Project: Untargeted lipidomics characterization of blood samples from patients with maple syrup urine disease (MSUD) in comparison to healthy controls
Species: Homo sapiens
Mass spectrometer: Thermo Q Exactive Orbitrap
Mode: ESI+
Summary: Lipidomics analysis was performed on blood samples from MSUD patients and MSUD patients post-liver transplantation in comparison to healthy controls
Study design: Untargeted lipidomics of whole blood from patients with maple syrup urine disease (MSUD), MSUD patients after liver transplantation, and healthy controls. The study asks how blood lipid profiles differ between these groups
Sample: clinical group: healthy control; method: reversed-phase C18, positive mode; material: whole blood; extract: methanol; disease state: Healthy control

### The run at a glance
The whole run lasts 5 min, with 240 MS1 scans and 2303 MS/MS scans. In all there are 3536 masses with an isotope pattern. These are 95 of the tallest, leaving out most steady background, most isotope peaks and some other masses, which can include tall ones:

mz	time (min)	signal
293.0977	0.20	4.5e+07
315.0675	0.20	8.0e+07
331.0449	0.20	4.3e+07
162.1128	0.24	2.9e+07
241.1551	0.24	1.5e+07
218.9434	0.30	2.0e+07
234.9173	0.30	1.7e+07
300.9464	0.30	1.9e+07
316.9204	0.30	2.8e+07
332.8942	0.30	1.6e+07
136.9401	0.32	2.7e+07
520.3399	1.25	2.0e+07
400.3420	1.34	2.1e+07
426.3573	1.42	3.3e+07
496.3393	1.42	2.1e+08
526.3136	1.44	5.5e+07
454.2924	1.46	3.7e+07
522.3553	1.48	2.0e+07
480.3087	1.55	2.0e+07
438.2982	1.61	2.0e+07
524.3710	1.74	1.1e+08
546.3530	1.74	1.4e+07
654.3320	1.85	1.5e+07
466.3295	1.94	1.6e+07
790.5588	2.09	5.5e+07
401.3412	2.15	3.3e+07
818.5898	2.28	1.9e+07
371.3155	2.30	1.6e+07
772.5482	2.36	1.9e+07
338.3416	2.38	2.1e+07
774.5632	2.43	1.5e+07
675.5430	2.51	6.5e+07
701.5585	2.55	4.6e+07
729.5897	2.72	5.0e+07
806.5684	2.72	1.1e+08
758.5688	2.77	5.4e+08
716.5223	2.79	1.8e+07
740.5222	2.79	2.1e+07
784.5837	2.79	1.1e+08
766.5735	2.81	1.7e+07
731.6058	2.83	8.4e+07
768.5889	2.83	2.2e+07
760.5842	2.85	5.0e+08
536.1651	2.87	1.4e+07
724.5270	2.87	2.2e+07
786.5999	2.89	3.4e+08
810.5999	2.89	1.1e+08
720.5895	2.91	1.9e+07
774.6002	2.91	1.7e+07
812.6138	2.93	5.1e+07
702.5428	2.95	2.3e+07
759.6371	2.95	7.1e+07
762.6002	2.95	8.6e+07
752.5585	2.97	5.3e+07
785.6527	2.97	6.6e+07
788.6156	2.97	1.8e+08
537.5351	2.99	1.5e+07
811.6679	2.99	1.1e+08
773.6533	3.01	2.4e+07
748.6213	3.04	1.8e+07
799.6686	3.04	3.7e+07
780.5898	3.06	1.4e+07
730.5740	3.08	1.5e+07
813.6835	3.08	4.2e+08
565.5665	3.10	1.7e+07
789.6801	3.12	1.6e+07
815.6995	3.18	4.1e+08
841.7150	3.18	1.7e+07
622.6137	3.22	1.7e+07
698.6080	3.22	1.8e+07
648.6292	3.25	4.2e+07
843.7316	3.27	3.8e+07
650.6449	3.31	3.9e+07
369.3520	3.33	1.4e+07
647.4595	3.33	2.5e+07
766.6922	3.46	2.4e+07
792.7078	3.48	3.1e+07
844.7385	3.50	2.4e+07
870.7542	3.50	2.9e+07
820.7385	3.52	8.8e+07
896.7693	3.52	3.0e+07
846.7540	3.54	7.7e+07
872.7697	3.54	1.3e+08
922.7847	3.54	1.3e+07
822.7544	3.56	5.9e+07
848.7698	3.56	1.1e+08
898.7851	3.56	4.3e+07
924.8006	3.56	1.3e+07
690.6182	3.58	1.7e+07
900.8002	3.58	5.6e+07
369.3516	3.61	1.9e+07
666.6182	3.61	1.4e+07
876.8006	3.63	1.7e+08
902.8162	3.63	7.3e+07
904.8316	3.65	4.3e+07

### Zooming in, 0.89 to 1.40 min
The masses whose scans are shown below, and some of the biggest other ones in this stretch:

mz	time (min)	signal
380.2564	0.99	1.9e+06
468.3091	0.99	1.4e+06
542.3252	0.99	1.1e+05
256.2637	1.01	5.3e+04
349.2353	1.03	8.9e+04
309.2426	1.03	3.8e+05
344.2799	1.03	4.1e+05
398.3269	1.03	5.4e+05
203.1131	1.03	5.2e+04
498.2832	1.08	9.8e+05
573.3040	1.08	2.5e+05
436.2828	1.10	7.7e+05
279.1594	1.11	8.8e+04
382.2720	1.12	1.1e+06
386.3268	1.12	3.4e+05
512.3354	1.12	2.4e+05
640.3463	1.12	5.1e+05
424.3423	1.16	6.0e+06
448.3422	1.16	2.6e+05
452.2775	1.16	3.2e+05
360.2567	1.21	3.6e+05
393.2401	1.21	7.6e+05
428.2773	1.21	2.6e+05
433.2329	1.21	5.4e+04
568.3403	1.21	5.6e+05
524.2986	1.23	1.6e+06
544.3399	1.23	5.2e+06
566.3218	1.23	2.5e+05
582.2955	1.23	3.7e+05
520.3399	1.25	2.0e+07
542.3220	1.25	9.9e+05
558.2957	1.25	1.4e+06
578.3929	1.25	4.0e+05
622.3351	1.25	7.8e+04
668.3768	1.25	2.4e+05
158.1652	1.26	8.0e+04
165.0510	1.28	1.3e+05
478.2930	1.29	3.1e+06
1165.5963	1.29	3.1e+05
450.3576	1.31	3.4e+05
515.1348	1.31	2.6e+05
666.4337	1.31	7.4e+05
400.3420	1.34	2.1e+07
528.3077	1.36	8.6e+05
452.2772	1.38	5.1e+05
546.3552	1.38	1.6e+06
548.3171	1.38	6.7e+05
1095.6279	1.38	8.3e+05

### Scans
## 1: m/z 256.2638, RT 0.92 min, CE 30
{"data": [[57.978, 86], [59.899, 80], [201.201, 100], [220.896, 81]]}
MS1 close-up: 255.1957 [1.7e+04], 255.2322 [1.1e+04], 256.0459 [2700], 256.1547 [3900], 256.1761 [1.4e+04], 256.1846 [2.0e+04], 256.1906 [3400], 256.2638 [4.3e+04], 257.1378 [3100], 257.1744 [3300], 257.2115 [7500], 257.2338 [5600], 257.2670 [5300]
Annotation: Tentative composition C16H34NO+. Much of the strong signal is not assigned to this ion. The spectrum may be mixed.

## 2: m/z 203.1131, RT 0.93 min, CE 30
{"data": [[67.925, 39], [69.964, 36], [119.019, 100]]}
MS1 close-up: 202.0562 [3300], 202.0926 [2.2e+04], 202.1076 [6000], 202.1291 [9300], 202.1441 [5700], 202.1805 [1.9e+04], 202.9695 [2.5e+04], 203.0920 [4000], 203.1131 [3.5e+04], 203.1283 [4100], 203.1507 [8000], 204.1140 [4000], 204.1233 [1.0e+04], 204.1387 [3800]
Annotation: Likely magnesium adduct ion: MgC8H19O4+. A better scan would help confirm this. (p = 0.78) The spectrum may be mixed.

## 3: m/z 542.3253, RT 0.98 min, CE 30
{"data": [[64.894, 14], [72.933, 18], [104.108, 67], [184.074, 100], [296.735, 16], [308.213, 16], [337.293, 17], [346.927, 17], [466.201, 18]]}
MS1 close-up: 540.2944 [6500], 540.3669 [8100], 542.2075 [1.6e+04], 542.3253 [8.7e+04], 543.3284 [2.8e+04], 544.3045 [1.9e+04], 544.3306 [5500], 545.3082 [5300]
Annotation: LPC 20:5, C28H48NO7P, [M+H]+; lysophosphatidylcholine by its class-specific fragments. The chain is known only by its carbons and double bonds.
Assigned peaks: m/z 104.108 C5H14NO+; m/z 184.074 C5H15NO4P+; m/z 337.293 C25H37+

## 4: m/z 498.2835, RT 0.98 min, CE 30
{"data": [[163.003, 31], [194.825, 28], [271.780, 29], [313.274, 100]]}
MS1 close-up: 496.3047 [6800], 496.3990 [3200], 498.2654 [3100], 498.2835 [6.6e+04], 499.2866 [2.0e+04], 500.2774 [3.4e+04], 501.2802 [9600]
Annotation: Tentative composition C22H45NO9P+.

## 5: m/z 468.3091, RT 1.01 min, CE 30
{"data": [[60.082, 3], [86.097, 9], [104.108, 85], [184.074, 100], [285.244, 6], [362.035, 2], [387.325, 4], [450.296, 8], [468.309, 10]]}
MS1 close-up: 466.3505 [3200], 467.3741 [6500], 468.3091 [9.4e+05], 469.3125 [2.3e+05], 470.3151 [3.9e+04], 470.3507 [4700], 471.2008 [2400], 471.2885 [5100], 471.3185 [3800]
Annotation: Lipid: LPC 14:0 (C22H46NO7P, [M+H]+).
Assigned peaks: m/z 86.097 C5H12N+; m/z 104.108 C5H14NO+; m/z 184.074 C5H15NO4P+; m/z 285.244 C17H33O3+ (loss of C5H14NO4P); m/z 468.309 precursor

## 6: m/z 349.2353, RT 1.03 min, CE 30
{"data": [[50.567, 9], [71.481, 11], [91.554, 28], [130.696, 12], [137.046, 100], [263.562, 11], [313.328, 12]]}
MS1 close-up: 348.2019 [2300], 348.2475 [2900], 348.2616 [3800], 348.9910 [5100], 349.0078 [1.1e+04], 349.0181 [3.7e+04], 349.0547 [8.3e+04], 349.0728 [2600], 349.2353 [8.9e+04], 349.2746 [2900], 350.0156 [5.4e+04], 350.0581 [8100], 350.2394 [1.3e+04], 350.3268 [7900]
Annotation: Tentative composition C19H34NaO4+. Another ion of the same compound would help confirm this. Much of the strong signal is not assigned to this ion. The spectrum may be mixed.

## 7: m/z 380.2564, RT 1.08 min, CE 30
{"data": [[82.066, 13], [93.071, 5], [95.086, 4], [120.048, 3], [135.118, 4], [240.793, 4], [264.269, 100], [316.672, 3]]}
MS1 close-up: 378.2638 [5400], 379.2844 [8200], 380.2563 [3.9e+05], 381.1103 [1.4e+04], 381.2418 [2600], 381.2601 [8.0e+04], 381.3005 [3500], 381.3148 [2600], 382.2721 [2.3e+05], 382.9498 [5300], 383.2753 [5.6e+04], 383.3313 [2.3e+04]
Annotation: [M+H]+ of SPBP 18:1;O2, C18H38NO5P; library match, given at the level the spectrum supports. (sphingoid base phosphate).
Assigned peaks: m/z 82.066 C5H8N+; m/z 93.071 C7H9+; m/z 95.086 C7H11+; m/z 135.118 C10H15+

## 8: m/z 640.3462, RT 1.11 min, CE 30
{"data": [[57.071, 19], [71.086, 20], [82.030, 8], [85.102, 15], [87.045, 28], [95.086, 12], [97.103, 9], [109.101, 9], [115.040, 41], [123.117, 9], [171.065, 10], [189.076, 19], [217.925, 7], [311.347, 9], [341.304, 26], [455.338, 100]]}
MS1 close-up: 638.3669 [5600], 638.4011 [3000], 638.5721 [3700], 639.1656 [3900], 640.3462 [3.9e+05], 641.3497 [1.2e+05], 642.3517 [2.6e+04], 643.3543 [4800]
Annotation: The ion is C29H55NO12P+. (p = 0.97).
Assigned peaks: m/z 57.071 C4H9+; m/z 71.086 C5H11+; m/z 82.030 C4H4NO+; m/z 85.102 C6H13+; m/z 87.045 C4H7O2+; m/z 95.086 C7H11+; m/z 97.103 C7H13+; m/z 109.101 C8H13+; m/z 115.040 C5H7O3+; m/z 123.117 C9H15+; m/z 455.338 C26H47O6+ (loss of C3H8NO6P)

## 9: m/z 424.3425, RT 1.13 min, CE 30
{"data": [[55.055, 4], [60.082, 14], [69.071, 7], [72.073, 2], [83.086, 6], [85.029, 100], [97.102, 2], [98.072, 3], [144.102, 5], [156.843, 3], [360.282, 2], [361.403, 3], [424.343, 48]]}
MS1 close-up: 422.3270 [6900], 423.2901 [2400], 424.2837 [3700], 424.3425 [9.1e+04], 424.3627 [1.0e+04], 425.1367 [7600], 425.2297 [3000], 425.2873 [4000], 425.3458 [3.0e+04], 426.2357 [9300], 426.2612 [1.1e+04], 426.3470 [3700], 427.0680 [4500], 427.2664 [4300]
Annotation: The ion is C25H46NO4+. (p = 1.00). Likely class: Fatty Acyls.
Assigned peaks: m/z 55.055 C4H7+; m/z 60.082 C3H10N+; m/z 69.071 C5H9+; m/z 83.086 C6H11+; m/z 85.029 C4H5O2+; m/z 144.102 C7H14NO2+; m/z 424.343 precursor

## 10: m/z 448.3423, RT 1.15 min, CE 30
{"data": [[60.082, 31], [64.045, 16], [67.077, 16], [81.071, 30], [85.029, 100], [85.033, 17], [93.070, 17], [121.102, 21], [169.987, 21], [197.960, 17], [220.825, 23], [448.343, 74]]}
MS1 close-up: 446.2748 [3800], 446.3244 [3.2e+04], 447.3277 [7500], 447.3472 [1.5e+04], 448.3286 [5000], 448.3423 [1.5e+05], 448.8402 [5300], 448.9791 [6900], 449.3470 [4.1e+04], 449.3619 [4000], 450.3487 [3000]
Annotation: The ion is C27H46NO4+. (p = 0.98).
Assigned peaks: m/z 60.082 C3H10N+; m/z 81.071 C6H9+; m/z 85.029 C4H5O2+; m/z 93.070 C7H9+; m/z 121.102 C9H13+; m/z 448.343 precursor

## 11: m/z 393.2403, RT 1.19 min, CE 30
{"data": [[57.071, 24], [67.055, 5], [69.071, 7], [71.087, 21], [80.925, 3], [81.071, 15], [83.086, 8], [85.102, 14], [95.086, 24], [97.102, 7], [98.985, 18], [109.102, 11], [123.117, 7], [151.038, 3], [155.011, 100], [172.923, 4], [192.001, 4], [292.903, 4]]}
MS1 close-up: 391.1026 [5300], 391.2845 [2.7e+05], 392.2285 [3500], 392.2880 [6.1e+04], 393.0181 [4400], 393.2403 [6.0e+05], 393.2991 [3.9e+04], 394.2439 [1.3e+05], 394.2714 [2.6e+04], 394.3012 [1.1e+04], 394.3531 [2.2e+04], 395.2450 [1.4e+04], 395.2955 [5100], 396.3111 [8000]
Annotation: The ion is C19H38O6P+. (p = 1.00). Likely class: Glycerophospholipids.
Assigned peaks: m/z 57.071 C4H9+; m/z 67.055 C5H7+; m/z 69.071 C5H9+; m/z 71.087 C5H11+; m/z 81.071 C6H9+; m/z 83.086 C6H11+; m/z 85.102 C6H13+; m/z 95.086 C7H11+; m/z 97.102 C7H13+; m/z 98.985 H4O4P+; m/z 109.102 C8H13+; m/z 123.117 C9H15+; m/z 155.011 C3H8O5P+

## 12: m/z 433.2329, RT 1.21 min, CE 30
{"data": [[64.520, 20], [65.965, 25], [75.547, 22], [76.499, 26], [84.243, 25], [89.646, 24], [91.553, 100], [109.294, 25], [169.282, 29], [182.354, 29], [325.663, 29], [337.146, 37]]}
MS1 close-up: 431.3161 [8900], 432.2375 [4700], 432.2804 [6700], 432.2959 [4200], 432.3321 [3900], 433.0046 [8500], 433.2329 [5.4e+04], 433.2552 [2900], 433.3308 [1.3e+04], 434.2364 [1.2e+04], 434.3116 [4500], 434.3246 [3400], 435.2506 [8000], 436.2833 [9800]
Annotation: Tentative composition C19H39NaO7P+. Another ion of the same compound would help confirm this. Much of the strong signal is not assigned to this ion.

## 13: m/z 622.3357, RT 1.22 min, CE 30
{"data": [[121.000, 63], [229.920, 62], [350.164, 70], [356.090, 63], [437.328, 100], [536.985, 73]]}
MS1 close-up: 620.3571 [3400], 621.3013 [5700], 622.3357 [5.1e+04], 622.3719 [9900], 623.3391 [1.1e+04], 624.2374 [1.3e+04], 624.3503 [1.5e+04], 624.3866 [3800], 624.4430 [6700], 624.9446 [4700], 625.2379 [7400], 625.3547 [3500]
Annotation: Tentative composition C29H53NO11P+. Another ion of the same compound would help confirm this.

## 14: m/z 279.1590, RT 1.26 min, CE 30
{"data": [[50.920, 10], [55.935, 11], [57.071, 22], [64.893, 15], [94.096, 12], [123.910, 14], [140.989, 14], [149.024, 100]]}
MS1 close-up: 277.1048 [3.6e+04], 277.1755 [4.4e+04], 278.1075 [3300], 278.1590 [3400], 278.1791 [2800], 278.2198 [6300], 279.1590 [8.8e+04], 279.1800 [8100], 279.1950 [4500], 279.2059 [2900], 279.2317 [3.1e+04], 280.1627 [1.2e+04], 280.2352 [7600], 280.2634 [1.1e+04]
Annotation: Tentatively Dibutyl phthalate, CCCCOC(=O)c1ccccc1C(=O)OCCCC or a related isomer (C16H22O4, [M+H]+). (p = 0.66). Likely class: Benzene and substituted derivatives.
Structure candidates for C16H22O4 [M+H]+, most likely first: Dibutyl phthalate, CCCCOC(=O)c1ccccc1C(=O)OCCCC 0.49; Diisobutyl phthalate, CC(C)COC(=O)c1ccccc1C(=O)OCC(C)C 0.08; Octyl hydrogen phthalate, CCCCCCCCOC(=O)c1ccccc1C(=O)O 0.06; 2-Methyl butyl propyl phthalate, CCCOC(=O)c1ccccc1C(=O)OCC(C)CC 0.05; MEHP, CCCCC(CC)COC(=O)c1ccccc1C(=O)O 0.04; not listed 0.28
Assigned peaks: m/z 57.071 C4H9+; m/z 149.024 C8H5O3+ (loss of C8H18O)

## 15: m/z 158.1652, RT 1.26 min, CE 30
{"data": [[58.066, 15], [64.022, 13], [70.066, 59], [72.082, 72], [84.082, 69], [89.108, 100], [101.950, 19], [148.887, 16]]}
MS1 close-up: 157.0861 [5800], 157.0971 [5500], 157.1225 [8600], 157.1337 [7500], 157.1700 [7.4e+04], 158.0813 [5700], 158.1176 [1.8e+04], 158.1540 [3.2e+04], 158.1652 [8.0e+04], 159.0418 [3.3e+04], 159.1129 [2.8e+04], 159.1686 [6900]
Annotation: Likely formula C8H19N3 ([M+H]+, ion C8H20N3+). (p = 0.93). Likely class: Organonitrogen compounds.
Structure candidates for C8H19N3 [M+H]+, most likely first: NCC=CCNCCCCN (in silico) 0.15; CNCCCNCC=CCN (in silico) 0.03; not listed 0.82
Assigned peaks: m/z 58.066 C3H8N+ (loss of C5H12N2); m/z 70.066 C4H8N+ (loss of C4H12N2); m/z 72.082 C4H10N+ (loss of C4H10N2); m/z 84.082 C5H10N+ (loss of C3H10N2); m/z 89.108 C4H13N2+ (loss of C4H7N)

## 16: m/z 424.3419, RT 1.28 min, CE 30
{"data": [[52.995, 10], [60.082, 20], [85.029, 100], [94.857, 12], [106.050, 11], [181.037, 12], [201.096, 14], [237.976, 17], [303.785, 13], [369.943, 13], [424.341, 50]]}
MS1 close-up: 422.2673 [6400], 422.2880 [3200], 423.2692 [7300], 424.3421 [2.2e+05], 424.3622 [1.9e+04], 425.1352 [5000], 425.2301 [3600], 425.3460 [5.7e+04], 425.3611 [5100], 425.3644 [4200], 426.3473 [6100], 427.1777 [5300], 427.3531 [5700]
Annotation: Tentative composition C25H46NO4+. (p = 0.71). Likely class: Fatty Acyls.
Assigned peaks: m/z 60.082 C3H10N+; m/z 85.029 C4H5O2+; m/z 106.050 C3H8NO3+; m/z 424.341 precursor

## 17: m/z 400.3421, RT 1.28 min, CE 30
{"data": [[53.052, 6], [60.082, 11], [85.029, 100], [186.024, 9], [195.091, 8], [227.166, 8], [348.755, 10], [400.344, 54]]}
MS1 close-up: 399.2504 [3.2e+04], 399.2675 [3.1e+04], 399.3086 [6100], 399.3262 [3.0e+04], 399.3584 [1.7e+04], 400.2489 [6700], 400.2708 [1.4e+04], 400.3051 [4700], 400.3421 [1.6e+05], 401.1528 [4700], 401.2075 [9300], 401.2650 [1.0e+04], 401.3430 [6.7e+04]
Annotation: The ion is C23H46NO4+. (p = 0.99). Likely class: Fatty Acyls.
Assigned peaks: m/z 60.082 C3H10N+; m/z 85.029 C4H5O2+; m/z 227.166 C13H23O3+ (loss of C10H23NO); m/z 400.344 precursor

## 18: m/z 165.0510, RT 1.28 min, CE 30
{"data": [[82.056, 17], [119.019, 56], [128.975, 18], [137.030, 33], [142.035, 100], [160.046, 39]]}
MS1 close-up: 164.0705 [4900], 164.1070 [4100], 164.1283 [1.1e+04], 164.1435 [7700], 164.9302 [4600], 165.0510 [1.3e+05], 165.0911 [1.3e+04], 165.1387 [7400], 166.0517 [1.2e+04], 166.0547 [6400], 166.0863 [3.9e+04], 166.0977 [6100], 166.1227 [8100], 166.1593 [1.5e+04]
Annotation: Likely magnesium adduct ion: MgC6H9N2O2+. (p = 0.76)

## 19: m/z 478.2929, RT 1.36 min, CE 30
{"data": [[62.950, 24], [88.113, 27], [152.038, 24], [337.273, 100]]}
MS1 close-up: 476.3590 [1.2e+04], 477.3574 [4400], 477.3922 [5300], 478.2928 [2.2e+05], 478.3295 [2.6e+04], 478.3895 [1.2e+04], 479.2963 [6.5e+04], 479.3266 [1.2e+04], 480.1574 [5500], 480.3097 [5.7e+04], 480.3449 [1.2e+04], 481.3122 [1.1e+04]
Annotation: Tentative composition C23H45NO7P+. A better scan would help confirm this.

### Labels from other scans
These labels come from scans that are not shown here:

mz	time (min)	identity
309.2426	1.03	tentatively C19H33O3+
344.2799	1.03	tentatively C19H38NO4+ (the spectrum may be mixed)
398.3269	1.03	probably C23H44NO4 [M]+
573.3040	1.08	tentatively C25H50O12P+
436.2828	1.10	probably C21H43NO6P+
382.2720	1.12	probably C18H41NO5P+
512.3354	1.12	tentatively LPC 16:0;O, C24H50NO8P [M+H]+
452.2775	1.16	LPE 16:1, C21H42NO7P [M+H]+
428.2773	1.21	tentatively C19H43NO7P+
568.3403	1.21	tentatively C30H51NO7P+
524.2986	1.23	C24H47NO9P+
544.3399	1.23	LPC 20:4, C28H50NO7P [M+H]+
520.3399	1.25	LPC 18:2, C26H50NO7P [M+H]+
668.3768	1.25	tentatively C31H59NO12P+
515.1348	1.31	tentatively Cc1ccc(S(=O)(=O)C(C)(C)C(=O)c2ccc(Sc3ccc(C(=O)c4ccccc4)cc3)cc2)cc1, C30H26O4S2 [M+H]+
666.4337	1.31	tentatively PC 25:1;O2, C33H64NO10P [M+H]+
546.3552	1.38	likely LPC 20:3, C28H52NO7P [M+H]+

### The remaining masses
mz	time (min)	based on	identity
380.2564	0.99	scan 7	putatively SPBP 18:1;O2, C18H38NO5P [M+H]+
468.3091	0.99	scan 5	LPC 14:0, C22H46NO7P [M+H]+
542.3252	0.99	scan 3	LPC 20:5, C28H48NO7P [M+H]+
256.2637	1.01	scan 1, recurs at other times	tentatively C16H34NO+ (the spectrum may be mixed) (perhaps background, or a peak's tail)
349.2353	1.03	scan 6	tentatively C19H34NaO4+ (the spectrum may be mixed)
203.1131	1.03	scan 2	probably a magnesium adduct ion
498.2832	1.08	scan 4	tentatively C22H45NO9P+
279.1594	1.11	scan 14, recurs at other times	tentatively Dibutyl phthalate or an isomer, C16H22O4 [M+H]+, usually a lab contaminant (perhaps background, or a peak's tail)
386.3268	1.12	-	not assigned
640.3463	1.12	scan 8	C29H55NO12P+
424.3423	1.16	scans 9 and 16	C25H46NO4+
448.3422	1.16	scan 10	C27H46NO4+
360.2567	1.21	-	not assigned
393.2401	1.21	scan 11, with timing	probably [M+H-H2O]+ of the molecule that gives 428.2773 (tentatively C19H39O7P)
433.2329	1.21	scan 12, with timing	probably [M+Na]+ of the molecule that gives 428.2773 (tentatively C19H39O7P)
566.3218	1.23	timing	probably [M+Na]+ of the molecule that gives 544.3399 (LPC 20:4)
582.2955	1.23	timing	probably [M+K]+ of the molecule that gives 544.3399 (LPC 20:4)
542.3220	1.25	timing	probably [M+Na]+ of the molecule that gives 520.3399 (LPC 18:2)
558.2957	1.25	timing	probably [M+K]+ of the molecule that gives 520.3399 (LPC 18:2)
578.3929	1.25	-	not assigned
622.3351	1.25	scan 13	tentatively C29H53NO11P+
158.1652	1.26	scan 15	probably C8H19N3 [M+H]+
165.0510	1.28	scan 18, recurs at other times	probably a magnesium adduct ion (perhaps background, or a peak's tail)
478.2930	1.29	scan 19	tentatively C23H45NO7P+
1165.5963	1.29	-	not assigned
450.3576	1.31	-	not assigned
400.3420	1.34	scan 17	C23H46NO4+
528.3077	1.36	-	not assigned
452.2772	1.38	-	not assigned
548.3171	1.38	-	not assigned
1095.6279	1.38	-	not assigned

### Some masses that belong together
- At 1.21 min, 3 masses probably come from one molecule, C19H39O7P: 428.2773 [M+NH4]+, 433.2329 [M+Na]+ and 393.2401 [M+H-H2O]+.
- At 1.23 min, 3 masses probably come from one molecule, LPC 20:4 (C28H50NO7P): 544.3399 [M+H]+, 566.3218 [M+Na]+ and 582.2955 [M+K]+.
- At 1.25 min, 3 masses probably come from one molecule, LPC 18:2 (C26H50NO7P): 520.3399 [M+H]+, 542.3220 [M+Na]+ and 558.2957 [M+K]+.